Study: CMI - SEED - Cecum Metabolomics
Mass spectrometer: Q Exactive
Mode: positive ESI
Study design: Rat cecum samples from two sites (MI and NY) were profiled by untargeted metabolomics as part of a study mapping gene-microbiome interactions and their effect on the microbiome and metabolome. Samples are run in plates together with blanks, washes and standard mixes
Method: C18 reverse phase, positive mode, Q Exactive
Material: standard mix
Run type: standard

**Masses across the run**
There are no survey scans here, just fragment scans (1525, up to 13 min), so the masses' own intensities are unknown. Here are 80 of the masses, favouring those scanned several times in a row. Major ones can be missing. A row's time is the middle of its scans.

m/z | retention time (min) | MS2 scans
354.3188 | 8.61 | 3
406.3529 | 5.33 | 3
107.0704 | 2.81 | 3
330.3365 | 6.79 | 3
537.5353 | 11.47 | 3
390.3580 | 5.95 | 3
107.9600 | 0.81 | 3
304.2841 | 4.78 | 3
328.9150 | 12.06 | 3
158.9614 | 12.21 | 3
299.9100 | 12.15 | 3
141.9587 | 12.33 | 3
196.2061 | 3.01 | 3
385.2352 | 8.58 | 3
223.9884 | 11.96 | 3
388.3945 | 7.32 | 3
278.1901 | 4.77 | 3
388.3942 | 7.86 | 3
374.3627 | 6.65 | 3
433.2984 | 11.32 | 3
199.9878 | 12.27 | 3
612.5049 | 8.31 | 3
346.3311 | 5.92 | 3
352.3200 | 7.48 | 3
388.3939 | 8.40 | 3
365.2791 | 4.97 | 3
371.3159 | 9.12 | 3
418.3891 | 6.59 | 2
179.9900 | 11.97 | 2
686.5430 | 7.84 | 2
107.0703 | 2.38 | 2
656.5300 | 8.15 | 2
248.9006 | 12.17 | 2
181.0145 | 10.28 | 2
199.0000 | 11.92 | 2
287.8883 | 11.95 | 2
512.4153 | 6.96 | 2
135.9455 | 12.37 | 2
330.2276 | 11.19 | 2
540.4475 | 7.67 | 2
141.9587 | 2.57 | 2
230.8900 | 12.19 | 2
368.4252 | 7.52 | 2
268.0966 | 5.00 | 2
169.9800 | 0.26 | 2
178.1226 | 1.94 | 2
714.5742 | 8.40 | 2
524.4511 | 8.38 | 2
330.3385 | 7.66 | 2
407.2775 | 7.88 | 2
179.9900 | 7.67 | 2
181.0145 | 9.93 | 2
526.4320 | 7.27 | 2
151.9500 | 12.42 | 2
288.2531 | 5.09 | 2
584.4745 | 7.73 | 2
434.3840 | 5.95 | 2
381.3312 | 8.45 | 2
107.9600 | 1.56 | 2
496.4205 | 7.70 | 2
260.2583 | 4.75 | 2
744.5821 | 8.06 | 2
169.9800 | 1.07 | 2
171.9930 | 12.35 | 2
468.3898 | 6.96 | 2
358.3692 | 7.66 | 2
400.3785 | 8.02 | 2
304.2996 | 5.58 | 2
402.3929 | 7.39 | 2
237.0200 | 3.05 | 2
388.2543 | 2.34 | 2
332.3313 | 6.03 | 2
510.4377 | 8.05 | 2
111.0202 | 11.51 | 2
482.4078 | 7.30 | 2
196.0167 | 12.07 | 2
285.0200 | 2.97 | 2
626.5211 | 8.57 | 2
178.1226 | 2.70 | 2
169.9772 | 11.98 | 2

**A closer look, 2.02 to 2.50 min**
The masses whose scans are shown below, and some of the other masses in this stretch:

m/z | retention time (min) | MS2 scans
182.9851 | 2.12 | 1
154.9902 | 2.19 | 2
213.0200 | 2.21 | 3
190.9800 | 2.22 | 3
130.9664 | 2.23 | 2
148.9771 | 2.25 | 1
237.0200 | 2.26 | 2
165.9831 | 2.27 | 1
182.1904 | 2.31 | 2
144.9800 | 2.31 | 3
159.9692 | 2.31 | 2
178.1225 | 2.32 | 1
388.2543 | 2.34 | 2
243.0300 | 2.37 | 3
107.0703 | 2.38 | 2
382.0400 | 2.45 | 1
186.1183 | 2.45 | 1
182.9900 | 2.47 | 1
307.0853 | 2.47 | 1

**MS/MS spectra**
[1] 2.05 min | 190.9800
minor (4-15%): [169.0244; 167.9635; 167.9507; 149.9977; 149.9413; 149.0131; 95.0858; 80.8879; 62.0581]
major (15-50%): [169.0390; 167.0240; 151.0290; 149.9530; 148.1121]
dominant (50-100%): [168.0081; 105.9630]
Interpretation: No confident formula. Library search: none.

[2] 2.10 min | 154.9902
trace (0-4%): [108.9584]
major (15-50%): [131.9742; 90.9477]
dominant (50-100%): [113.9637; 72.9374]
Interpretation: Likely inorganic or metal-containing ion. Confidence 0.80.

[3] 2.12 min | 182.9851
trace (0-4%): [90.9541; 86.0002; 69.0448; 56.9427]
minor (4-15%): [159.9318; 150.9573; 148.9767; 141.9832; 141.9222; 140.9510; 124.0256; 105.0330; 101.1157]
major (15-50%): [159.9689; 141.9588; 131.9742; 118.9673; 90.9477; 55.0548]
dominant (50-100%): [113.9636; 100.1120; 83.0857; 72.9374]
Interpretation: Likely inorganic or metal-containing ion. Confidence 0.80.

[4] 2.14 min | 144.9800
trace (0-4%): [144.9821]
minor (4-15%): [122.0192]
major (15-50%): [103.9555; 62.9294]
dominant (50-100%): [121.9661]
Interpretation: Likely inorganic or metal-containing ion. A better scan would help confirm this. Confidence 0.78.

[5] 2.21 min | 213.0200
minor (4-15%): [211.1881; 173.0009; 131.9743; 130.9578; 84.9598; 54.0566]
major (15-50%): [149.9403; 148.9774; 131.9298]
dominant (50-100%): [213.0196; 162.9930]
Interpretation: Likely inorganic or metal-containing ion. Confidence 0.80.

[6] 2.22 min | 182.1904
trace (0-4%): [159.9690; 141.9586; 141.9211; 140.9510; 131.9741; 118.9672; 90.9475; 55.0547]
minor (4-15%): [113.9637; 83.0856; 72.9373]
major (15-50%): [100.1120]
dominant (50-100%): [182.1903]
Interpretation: The ion is C12H24N+. Confidence 0.99.
Peaks:
- 55.0547 = C4H7+
- 83.0856 = C6H11+ (loss of C6H13N)
- 100.1120 = C6H14N+ (loss of C6H10)
- 182.1903 = C12H24N+ (precursor)

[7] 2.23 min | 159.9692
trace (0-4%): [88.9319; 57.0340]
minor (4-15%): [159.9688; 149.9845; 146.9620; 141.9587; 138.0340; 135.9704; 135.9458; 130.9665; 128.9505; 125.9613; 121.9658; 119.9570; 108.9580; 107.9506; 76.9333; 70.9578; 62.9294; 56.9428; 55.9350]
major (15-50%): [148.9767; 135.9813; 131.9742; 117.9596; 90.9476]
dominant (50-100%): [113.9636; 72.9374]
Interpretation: Likely inorganic or metal-containing ion. Confidence 0.80.

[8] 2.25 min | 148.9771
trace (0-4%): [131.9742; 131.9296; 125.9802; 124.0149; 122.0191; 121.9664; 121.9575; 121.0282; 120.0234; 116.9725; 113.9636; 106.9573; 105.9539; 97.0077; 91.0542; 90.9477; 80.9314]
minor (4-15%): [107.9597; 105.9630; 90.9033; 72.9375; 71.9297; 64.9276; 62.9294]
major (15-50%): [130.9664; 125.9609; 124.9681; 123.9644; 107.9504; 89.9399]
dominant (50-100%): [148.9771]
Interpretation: Likely iron adduct ion: FeC2H7NO3+. A better scan would help confirm this. Confidence 0.95.

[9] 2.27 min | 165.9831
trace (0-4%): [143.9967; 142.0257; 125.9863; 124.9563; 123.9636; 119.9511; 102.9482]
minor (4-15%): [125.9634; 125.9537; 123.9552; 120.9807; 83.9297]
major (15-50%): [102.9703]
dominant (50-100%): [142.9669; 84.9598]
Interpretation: Likely inorganic or metal-containing ion. Confidence 0.80.

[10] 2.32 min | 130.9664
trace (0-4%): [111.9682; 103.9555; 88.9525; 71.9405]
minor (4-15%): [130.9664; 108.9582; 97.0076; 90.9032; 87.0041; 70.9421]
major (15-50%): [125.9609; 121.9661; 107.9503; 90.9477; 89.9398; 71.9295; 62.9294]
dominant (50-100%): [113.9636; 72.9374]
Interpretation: Likely inorganic or metal-containing ion. Confidence 0.80.

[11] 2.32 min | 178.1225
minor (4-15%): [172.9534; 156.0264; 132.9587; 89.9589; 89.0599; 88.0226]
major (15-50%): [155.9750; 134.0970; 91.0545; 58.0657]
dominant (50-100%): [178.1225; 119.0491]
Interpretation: The ion is C11H16NO+. Confidence 1.00.
Structure candidates for C11H16NO [M]+, most likely first:
- trimethyl(phenacyl)azanium, C[N+](C)(C)CC(=O)c1ccccc1 (23%)
- (3-formylphenyl)methyl-trimethylazanium, C[N+](C)(C)Cc1cccc(C=O)c1 (18%)
- (2-formylphenyl)methyl-trimethylazanium, C[N+](C)(C)Cc1ccccc1C=O (17%)
- (4-formylphenyl)methyl-trimethylazanium, C[N+](C)(C)Cc1ccc(C=O)cc1 (4%)
- other (38%)
Peaks:
- 58.0657 = C3H8N+
- 91.0545 = C7H7+ (loss of C4H9NO)
- 119.0491 = C8H7O+ (loss of C3H9N)
- 134.0970 = C9H12N+ (loss of C2H4O)
- 178.1225 = C11H16NO+ (precursor)

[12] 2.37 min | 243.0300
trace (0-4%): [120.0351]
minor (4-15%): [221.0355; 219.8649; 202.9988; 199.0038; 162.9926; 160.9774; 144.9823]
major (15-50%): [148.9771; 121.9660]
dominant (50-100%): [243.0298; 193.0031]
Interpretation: Likely metal adduct ion. Confidence 0.58.

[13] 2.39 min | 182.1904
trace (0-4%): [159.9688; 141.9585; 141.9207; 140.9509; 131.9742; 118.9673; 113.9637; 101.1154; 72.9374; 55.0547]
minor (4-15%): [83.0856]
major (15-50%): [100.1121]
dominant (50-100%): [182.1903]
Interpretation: The ion is C12H24N+. Confidence 1.00. Likely class: Organonitrogen compounds.
Peaks:
- 55.0547 = C4H7+
- 83.0856 = C6H11+ (loss of C6H13N)
- 100.1121 = C6H14N+ (loss of C6H10)
- 182.1903 = C12H24N+ (precursor)

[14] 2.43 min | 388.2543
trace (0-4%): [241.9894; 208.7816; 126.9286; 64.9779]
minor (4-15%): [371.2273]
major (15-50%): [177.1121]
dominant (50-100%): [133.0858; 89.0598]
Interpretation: C16H34O9, seen as [M+NH4]+; assigned to Octaethylene glycol, OCCOCCOCCOCCOCCOCCOCCOCCO. Confidence 0.90. Likely class: Organooxygen compounds.
Structure candidates for C16H34O9 [M+NH4]+, most likely first:
- Octaethylene glycol, OCCOCCOCCOCCOCCOCCOCCOCCO (90%)
- other (10%)
Peaks:
- 89.0598 = C4H9O2+ (*CCOCCO)
- 133.0858 = C6H13O3+ (*CCOCCOCCO)
- 177.1121 = C8H17O4+ (*CCOCCOCCOCCO)
- 371.2273 = C16H35O9+ (loss of NH3)

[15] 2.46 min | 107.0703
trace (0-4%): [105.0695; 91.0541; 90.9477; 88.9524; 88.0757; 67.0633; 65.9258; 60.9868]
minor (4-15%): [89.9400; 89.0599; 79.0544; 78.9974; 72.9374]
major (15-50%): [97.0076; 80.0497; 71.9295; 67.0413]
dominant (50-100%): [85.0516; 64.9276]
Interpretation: Best ion formula, uncertain: C4H11O3+. The call may need more than this one scan. Much of the strong signal is not assigned to this ion.

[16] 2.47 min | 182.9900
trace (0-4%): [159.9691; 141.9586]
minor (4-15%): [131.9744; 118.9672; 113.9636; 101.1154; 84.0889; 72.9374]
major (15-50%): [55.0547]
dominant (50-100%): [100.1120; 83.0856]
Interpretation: No confident formula. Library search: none.

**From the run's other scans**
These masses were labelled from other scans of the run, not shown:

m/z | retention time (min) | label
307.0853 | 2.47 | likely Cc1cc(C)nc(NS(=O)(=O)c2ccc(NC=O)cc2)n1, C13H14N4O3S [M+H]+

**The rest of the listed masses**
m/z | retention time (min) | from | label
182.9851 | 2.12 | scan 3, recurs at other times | probably an inorganic or metal-containing ion (perhaps background, or a peak's tail)
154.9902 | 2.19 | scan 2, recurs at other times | probably an inorganic or metal-containing ion (perhaps background, or a peak's tail)
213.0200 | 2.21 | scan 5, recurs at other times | probably an inorganic or metal-containing ion (perhaps background, or a peak's tail)
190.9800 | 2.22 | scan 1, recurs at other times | unknown (perhaps background, or a peak's tail)
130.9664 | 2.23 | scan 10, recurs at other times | probably an inorganic or metal-containing ion (perhaps background, or a peak's tail)
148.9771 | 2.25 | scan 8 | probably an iron adduct ion
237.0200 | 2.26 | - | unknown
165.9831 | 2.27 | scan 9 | probably an inorganic or metal-containing ion
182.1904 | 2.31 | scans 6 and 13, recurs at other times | C12H24N+ (perhaps background, or a peak's tail)
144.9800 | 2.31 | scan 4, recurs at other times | probably an inorganic or metal-containing ion (perhaps background, or a peak's tail)
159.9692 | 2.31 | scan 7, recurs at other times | probably an inorganic or metal-containing ion (perhaps background, or a peak's tail)
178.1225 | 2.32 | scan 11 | C11H16NO+
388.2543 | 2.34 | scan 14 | Octaethylene glycol, C16H34O9 [M+NH4]+, usually a lab contaminant
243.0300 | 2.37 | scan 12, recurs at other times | probably a metal adduct ion (perhaps background, or a peak's tail)
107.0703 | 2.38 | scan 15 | tentatively C4H11O3+ (the spectrum may be mixed)
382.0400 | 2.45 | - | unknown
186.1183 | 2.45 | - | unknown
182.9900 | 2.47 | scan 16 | unknown